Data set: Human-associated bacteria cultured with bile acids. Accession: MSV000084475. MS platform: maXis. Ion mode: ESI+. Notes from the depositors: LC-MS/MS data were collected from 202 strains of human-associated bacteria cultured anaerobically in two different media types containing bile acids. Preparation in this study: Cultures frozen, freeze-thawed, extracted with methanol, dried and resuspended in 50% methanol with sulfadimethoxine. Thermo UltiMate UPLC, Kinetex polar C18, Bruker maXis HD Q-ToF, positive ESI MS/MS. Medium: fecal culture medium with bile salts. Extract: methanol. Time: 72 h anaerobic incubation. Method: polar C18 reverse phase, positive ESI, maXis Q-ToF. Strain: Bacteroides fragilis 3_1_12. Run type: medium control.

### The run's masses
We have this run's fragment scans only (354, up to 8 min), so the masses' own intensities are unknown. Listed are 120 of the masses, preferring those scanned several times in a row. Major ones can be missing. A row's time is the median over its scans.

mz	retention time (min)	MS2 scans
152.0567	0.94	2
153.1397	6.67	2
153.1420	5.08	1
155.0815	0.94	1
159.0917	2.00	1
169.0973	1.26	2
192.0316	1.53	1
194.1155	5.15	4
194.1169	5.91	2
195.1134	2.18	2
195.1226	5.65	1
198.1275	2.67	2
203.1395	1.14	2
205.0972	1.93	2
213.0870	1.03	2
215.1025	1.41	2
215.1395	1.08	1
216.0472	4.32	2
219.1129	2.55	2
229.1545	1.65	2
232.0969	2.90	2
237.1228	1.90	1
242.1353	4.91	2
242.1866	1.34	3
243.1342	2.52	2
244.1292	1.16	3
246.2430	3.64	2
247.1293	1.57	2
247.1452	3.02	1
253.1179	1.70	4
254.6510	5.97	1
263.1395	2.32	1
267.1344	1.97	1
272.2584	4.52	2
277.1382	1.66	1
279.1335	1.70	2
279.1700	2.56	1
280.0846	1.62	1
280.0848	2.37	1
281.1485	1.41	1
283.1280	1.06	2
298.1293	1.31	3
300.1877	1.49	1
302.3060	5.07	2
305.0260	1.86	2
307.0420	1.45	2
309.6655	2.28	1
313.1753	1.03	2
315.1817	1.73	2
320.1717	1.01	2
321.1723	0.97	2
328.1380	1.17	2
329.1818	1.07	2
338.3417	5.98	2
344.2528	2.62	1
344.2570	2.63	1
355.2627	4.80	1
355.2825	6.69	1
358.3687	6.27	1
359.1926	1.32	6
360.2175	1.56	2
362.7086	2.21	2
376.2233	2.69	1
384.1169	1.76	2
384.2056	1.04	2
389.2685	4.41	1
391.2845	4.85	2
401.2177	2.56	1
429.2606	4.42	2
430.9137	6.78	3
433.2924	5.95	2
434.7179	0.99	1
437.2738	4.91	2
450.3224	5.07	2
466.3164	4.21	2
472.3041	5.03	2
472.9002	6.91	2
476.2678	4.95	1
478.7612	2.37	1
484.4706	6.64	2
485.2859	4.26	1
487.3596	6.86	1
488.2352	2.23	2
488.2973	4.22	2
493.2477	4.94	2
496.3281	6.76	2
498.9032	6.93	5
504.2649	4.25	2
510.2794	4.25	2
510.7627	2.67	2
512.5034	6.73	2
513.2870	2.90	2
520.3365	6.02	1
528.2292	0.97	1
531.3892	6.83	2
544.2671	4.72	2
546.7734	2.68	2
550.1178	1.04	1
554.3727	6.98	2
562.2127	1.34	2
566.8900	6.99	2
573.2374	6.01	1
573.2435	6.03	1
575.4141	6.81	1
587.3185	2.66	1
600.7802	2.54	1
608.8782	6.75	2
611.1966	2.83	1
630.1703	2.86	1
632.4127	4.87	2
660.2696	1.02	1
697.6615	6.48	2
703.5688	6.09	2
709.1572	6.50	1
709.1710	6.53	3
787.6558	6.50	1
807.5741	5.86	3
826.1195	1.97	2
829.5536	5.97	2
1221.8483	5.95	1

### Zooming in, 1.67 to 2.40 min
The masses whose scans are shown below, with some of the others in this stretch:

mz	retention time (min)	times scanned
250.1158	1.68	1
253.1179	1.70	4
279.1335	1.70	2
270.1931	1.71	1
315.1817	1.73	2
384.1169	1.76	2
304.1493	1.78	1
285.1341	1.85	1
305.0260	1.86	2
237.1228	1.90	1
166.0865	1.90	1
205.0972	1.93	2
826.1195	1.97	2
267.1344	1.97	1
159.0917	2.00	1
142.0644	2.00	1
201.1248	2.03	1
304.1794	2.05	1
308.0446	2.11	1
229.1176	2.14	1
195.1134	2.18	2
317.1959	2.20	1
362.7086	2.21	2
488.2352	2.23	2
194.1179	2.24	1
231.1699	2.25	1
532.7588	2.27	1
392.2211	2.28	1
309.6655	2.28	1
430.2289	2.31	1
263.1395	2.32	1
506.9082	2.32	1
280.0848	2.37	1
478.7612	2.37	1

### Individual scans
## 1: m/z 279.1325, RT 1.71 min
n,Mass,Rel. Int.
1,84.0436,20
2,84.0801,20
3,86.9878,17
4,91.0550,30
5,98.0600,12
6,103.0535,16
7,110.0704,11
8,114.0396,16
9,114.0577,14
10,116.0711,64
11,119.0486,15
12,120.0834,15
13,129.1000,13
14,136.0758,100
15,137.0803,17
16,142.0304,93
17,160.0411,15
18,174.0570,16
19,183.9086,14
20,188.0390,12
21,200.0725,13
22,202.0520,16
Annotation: Ion formula C14H19N2O4+; adduct and structure open. A better scan would help confirm this.

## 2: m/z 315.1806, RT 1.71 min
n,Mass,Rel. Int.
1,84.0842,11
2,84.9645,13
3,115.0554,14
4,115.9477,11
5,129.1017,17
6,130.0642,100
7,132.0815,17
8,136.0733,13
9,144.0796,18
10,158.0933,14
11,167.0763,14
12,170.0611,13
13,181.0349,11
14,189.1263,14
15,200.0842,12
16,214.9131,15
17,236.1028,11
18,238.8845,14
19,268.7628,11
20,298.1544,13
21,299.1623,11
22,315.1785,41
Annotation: Best ion formula, uncertain: C17H23N4O2+. A better scan would help confirm this.

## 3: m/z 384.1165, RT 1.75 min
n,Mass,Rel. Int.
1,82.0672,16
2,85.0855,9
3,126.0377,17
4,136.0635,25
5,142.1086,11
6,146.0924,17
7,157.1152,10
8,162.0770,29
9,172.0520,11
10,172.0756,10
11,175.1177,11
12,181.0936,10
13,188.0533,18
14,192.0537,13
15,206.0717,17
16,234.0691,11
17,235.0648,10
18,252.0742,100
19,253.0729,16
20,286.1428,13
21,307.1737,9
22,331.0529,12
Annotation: Likely S-N6-succinyladenosine, O=C(O)CC(Nc1ncnc2c1ncn2C1OC(CO)C(O)C1O)C(=O)O or a close isomer (C14H17N5O8, [M+H]+). Confidence 0.74.
Chance of each structure for C14H17N5O8 [M+H]+: S-N6-succinyladenosine, O=C(O)CC(Nc1ncnc2c1ncn2C1OC(CO)C(O)C1O)C(=O)O (0.45); other (0.55)
Peak formulas, by exact mass: 253.0729: C13H9N4O2+; 206.0717: C13H8N3+; 192.0537: C9H8N2O3+•; 188.0533: C5H8N4O4+•; 181.0936: C4H13N4O4+; 172.0756: C11H10NO+; 172.0520: C11H8O2+•; 146.0924: C5H12N3O2+; 142.1086: C5H12N5+; 136.0635: C7H8N2O+•

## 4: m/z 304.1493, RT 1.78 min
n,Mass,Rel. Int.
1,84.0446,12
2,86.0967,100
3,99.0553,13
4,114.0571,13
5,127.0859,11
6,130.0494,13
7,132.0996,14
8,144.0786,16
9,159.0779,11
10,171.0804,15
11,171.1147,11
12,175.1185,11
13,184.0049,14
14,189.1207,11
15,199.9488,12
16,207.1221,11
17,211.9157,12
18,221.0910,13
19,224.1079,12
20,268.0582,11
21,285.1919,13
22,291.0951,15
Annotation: Best ion formula, uncertain: C12H22N3O6+. A better scan would help confirm this.

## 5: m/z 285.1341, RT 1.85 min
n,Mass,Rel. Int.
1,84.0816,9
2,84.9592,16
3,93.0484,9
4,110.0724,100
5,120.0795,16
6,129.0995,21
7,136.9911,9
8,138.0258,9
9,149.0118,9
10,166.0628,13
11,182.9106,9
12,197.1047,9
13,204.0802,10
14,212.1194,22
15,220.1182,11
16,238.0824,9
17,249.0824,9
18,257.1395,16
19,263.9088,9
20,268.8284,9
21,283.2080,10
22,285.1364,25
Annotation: Best ion formula, uncertain: C15H17N4O2+. A better scan would help confirm this. Confidence 0.72.
Chance of each structure for C15H16N4O2 [M+H]+: CYCLO(-HIS-PHE), O=C1NC(Cc2cnc[nH]2)C(=O)NC1Cc1ccccc1 (0.25); other (0.75)
Peak formulas, by exact mass: 285.1364: C15H17N4O2+ precursor; 257.1395: C14H17N4O+ (CO lost); 84.0816: C5H10N+

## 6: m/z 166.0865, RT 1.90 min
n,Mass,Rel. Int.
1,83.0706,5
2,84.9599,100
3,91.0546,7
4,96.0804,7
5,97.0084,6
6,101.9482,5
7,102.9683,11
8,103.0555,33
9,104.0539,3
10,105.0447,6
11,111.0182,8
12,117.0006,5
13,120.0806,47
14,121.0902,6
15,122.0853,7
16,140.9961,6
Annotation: Ion formula C9H12NO2+; adduct and structure open. A better scan would help confirm this. Much of the strong signal is not assigned to this ion.

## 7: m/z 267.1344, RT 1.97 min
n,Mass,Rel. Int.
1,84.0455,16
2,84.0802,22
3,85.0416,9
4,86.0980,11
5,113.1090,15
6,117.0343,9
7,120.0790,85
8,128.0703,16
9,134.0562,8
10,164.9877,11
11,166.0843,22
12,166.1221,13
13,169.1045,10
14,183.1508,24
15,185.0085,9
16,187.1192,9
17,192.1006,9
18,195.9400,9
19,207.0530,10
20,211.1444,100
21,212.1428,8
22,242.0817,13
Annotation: Ion C13H19N2O4+, likely [M+H]+ of C13H18N2O4; structure open. Confidence 0.89. Likely class: Carboxylic acids and derivatives. A better scan would help confirm this.
Peak formulas, by exact mass: 211.1444: C11H19N2O2+ (C2O2 lost); 207.0530: C10H9NO4+•; 166.1221: C10H16NO+; 128.0703: C6H10NO2+; 117.0343: C8H5O+; 84.0802: C5H10N+

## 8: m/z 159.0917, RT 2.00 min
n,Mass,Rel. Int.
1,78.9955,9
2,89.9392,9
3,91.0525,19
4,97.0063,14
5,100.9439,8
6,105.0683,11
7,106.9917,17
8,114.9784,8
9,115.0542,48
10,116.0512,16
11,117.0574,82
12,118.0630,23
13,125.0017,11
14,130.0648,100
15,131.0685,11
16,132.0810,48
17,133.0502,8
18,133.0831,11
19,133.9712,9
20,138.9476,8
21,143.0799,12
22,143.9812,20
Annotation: Ion C10H11N2+, likely [M+H]+ of C10H10N2; structure open. A better scan would help confirm this. Confidence 0.90.
Chance of each structure for C10H10N2 [M+H]+: 1,5-Naphthalenediamine, Nc1cccc2c(N)cccc12 (0.25); Nicotyrine, Cn1cccc1-c1cccnc1 (0.10); 4-(5-methyl-2-pyridinyl)but-3-enenitrile, Cc1ccc(C=CCC#N)nc1 (0.04); other (0.61)
Peak formulas, by exact mass: 132.0810: C9H10N+ (HCN lost); 130.0648: C9H8N+ (CH3N lost); 117.0574: C8H7N+•; 115.0542: C9H7+ (CH4N2 lost)

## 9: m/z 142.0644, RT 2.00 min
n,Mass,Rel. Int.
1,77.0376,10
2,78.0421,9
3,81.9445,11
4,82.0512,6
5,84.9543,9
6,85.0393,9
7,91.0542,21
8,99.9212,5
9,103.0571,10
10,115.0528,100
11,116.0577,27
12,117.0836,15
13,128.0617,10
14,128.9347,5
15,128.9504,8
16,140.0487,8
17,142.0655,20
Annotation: Ion formula C10H8N+; adduct and structure open. A better scan would help confirm this.

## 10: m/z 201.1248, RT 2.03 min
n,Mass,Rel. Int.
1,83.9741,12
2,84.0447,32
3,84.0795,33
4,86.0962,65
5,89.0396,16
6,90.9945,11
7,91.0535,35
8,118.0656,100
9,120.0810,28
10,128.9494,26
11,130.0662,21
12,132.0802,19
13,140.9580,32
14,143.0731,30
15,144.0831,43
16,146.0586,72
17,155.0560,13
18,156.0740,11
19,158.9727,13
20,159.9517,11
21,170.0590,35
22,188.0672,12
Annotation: Best ion formula, uncertain: C9H17N2O3+. A better scan would help confirm this.

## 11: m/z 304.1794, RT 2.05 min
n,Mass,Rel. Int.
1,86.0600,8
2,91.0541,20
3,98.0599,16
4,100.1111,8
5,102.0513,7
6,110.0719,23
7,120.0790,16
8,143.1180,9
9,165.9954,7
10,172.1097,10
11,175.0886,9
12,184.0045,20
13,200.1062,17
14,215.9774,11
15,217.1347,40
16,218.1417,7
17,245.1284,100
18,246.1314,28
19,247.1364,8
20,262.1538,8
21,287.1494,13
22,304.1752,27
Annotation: Likely N=C(N)NCCCC1NC(=O)C(Cc2ccccc2)NC1=O or a close isomer (C15H21N5O2, [M+H]+). Confidence 0.74. Likely class: Carboxylic acids and derivatives.
Peak formulas, by exact mass: 304.1752: C15H22N5O2+ precursor; 287.1494: C15H19N4O2+ (NH3 lost); 262.1538: C14H20N3O2+ (CH2N2 lost); 245.1284: C14H17N2O2+ (CH5N3 lost); 217.1347: C13H17N2O+ (C2H5N3O lost); 200.1062: C13H14NO+; 143.1180: C7H15N2O+; 110.0719: C5H8N3+; 100.1111: C6H14N+; 98.0599: C5H8NO+; 91.0541: C7H7+; 86.0600: C4H8NO+

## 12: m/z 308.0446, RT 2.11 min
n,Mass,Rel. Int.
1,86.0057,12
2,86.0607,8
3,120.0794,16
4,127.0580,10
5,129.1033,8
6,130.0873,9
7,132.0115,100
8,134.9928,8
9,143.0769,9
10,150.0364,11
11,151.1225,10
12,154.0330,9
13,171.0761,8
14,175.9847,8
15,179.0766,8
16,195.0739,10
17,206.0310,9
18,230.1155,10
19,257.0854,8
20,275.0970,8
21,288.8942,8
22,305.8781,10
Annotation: Neutral losses: C6H8O6 to 132.0115. By mass alone: 86.0607 C4H8NO+. Formula: undetermined. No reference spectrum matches.

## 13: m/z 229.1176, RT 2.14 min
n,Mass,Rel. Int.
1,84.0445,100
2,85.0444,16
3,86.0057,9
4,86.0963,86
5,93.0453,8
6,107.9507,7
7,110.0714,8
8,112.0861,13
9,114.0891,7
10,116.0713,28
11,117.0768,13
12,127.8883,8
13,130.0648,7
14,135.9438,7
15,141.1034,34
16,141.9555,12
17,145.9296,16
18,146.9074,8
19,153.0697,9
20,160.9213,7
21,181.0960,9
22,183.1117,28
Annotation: Best ion formula, uncertain: C10H17N2O4+. Confidence 0.53.
Peak formulas, by exact mass: 183.1117: C9H15N2O2+ (CH2O2 lost); 130.0648: C9H8N+; 116.0713: C5H10NO2+; 93.0453: C5H5N2+; 86.0963: C5H12N+; 84.0445: C4H6NO+

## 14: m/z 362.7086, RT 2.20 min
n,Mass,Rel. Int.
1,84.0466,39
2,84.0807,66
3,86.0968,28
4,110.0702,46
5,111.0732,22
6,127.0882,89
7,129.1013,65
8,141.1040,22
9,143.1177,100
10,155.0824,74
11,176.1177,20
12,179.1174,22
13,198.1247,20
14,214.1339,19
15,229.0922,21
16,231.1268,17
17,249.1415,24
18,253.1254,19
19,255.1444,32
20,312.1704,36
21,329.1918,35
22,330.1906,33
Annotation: By mass alone: 86.0968 C5H12N+, 84.0807 C5H10N+. Commonly read as 86.0968 (leucine or isoleucine immonium), 84.0807 (lysine or pipecolate immonium), though other structures fit. Formula: undetermined. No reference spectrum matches.

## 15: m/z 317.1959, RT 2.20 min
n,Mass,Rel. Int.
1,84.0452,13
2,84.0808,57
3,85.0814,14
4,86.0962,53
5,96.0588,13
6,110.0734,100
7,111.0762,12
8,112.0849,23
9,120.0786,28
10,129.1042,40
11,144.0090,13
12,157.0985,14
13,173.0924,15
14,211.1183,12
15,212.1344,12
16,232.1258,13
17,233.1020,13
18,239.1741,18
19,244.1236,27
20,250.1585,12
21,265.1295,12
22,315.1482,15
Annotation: By mass alone: 86.0962 C5H12N+, 84.0808 C5H10N+, 84.0452 C4H6NO+. Commonly read as 86.0962 (leucine or isoleucine immonium), 84.0808 (lysine or pipecolate immonium), though other structures fit. Formula: undetermined. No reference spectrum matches.

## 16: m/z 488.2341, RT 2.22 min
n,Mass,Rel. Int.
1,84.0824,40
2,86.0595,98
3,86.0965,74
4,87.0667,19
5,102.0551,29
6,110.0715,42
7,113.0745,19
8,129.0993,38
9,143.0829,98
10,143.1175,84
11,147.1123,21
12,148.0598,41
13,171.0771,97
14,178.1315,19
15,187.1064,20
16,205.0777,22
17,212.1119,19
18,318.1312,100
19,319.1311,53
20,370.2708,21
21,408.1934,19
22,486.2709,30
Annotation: Best ion formula, uncertain: C20H34N5O9+. Confidence 0.56.
Chance of each structure for C20H33N5O9 [M+H]+: CC(C)CC(NC(=O)CN)C(=O)N1CC(O)CC1C(=O)NCC(=O)NC(CCC(=O)O)C(=O)O (0.32); CC(C)CC(NC(=O)C(N)CC(=O)O)C(=O)N1CC(O)CC1C(=O)NCC(=O)NC(C)C(=O)O (in silico) (0.03); other (0.65)
Peak formulas, by exact mass: 212.1119: C7H18NO6+; 171.0771: C7H11N2O3+; 148.0598: C5H10NO4+; 147.1123: C6H15N2O2+; 143.1175: C7H15N2O+; 110.0715: C5H8N3+; 102.0551: C4H8NO2+; 86.0965: C5H12N+; 86.0595: C4H8NO+

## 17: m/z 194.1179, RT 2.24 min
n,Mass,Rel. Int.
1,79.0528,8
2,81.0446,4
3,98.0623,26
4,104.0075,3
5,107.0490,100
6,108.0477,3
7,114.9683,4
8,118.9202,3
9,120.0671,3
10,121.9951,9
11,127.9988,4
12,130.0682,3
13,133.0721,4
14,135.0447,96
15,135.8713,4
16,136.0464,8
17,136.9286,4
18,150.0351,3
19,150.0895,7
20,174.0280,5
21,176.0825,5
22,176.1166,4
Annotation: Ion formula C11H16NO2+; adduct and structure open. A better scan would help confirm this. Confidence 0.97.
Peak formulas, by exact mass: 135.0447: C8H7O2+ (C3H9N lost); 107.0490: C7H7O+ (C4H9NO lost)

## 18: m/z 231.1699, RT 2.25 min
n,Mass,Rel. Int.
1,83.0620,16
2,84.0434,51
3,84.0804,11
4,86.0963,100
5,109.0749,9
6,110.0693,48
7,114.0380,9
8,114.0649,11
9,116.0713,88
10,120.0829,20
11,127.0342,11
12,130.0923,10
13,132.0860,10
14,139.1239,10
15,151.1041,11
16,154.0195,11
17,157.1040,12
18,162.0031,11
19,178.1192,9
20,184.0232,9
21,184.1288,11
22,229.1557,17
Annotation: Best ion formula, uncertain: C11H23N2O3+. Confidence 0.86. Likely class: Carboxylic acids and derivatives.
Peak formulas, by exact mass: 139.1239: C8H15N2+ (C3H8O3 lost); 116.0713: C5H10NO2+; 86.0963: C5H12N+; 84.0804: C5H10N+; 84.0434: C4H6NO+

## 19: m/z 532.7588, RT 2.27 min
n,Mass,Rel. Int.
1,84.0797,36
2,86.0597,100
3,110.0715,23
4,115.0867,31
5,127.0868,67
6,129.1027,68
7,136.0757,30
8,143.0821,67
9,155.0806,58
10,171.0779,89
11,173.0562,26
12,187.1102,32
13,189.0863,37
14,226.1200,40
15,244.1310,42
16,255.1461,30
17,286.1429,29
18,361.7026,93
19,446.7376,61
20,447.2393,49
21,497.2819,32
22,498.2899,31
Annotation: By mass alone: 129.1027 C6H13N2O+, 127.0868 C6H11N2O+, 115.0867 C5H11N2O+, 86.0597 C4H8NO+. Formula: undetermined. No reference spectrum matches.

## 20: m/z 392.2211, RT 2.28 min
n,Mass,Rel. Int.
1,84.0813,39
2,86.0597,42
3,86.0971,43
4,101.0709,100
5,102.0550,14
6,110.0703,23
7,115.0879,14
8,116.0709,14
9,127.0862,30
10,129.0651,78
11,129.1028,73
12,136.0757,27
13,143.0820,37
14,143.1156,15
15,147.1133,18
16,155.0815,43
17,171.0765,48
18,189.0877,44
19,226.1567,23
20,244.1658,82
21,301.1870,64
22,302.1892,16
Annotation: By mass alone: 129.1028 C6H13N2O+, 129.0651 C5H9N2O2+, 116.0709 C5H10NO2+, 102.0550 C4H8NO2+, 101.0709 C4H9N2O+, 86.0971 C5H12N+, 86.0597 C4H8NO+, 84.0813 C5H10N+. Commonly read as 86.0971 (leucine or isoleucine immonium), 84.0813 (lysine or pipecolate immonium), though other structures fit. Formula candidates: C17H34N3O5S+ 0.15. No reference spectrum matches.

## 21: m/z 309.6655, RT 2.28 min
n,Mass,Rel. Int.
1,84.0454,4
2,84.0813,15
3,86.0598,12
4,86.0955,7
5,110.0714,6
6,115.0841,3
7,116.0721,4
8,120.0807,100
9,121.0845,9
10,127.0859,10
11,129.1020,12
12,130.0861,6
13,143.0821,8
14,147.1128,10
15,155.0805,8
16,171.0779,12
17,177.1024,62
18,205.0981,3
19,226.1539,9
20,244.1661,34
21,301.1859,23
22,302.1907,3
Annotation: By mass alone: 86.0955 C5H12N+, 86.0598 C4H8NO+, 84.0813 C5H10N+. Commonly read as 84.0813 (lysine or pipecolate immonium), though other structures fit. Formula: undetermined. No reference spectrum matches.

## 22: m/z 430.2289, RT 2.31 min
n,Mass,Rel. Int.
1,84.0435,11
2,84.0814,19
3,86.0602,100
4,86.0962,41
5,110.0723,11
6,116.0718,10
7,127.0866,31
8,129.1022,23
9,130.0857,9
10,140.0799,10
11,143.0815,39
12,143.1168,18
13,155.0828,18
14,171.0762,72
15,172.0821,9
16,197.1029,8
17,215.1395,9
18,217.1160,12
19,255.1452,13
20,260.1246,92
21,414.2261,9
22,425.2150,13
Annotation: Best ion formula, uncertain: C18H32N5O7+. Confidence 0.58.
Peak formulas, by exact mass: 260.1246: C10H18N3O5+; 215.1395: C10H19N2O3+; 171.0762: C7H11N2O3+; 143.0815: C6H11N2O2+; 130.0857: C6H12NO2+; 129.1022: C6H13N2O+; 127.0866: C6H11N2O+; 86.0962: C5H12N+; 86.0602: C4H8NO+; 84.0814: C5H10N+; 84.0435: C4H6NO+

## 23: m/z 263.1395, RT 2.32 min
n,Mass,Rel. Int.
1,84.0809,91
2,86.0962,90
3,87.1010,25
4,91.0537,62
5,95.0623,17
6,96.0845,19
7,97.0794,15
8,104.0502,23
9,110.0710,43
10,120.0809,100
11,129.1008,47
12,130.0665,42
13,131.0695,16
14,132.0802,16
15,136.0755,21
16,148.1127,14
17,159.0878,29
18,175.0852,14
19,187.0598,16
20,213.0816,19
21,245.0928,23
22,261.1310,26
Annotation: Ion C14H19N2O3+, likely [M+H]+ of C14H18N2O3; structure open.

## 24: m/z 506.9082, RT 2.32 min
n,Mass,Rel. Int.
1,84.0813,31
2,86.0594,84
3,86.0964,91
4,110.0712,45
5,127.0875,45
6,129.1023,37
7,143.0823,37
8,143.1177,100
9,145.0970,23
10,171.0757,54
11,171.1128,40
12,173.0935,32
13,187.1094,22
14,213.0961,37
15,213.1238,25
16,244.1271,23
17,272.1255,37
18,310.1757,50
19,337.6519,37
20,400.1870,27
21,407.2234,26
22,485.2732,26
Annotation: By mass alone: 171.0757 C7H11N2O3+, 145.0970 C6H13N2O2+, 127.0875 C6H11N2O+, 86.0964 C5H12N+, 86.0594 C4H8NO+, 84.0813 C5H10N+. Commonly read as 86.0964 (leucine or isoleucine immonium), 84.0813 (lysine or pipecolate immonium), though other structures fit. Formula: undetermined. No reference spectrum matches.

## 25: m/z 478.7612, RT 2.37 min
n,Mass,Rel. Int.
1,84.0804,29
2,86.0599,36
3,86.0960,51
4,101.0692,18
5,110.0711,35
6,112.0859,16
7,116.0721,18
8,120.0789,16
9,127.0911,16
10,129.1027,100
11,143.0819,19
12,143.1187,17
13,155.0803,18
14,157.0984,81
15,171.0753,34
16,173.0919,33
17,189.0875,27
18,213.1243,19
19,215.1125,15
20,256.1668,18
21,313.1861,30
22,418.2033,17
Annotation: By mass alone: 173.0919 C7H13N2O3+, 143.1187 C7H15N2O+, 129.1027 C6H13N2O+, 110.0711 C5H8N3+, 86.0960 C5H12N+, 86.0599 C4H8NO+, 84.0804 C5H10N+. Commonly read as 110.0711 (histidine immonium), 86.0960 (leucine or isoleucine immonium), 84.0804 (lysine or pipecolate immonium), though other structures fit. Formula: undetermined. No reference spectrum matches.

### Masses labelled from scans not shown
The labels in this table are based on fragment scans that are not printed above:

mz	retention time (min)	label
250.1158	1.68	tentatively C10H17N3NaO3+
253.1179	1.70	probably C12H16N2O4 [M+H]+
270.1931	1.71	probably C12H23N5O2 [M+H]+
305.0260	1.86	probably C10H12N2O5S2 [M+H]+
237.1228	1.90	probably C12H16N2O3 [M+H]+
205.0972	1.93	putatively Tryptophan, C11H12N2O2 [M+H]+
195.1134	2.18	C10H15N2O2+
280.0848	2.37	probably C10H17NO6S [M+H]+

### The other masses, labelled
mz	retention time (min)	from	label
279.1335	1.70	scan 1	probably C14H19N2O4+
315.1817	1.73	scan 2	tentatively C17H23N4O2+
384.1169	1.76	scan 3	likely S-N6-succinyladenosine or an isomer, C14H17N5O8 [M+H]+
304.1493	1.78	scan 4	tentatively C12H22N3O6+
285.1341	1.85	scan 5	tentatively C15H17N4O2+
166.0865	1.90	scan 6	probably C9H12NO2+ (the spectrum may be mixed)
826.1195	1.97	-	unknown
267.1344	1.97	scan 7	probably C13H18N2O4 [M+H]+
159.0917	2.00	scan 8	probably C10H10N2 [M+H]+
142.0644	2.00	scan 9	probably C10H8N+
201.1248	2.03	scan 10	tentatively C9H17N2O3+
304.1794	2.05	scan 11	likely N=C(N)NCCCC1NC(=O)C(Cc2ccccc2)NC1=O or an isomer, C15H21N5O2 [M+H]+
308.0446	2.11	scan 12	unknown
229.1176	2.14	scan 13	tentatively C10H17N2O4+
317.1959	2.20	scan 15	unknown
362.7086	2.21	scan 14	unknown
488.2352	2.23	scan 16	tentatively C20H34N5O9+
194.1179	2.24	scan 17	probably C11H16NO2+
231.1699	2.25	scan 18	tentatively C11H23N2O3+
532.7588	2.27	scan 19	unknown
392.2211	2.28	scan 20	unknown
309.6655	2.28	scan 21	unknown
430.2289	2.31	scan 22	tentatively C18H32N5O7+
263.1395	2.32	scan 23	probably C14H18N2O3 [M+H]+
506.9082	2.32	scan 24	unknown
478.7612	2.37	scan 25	unknown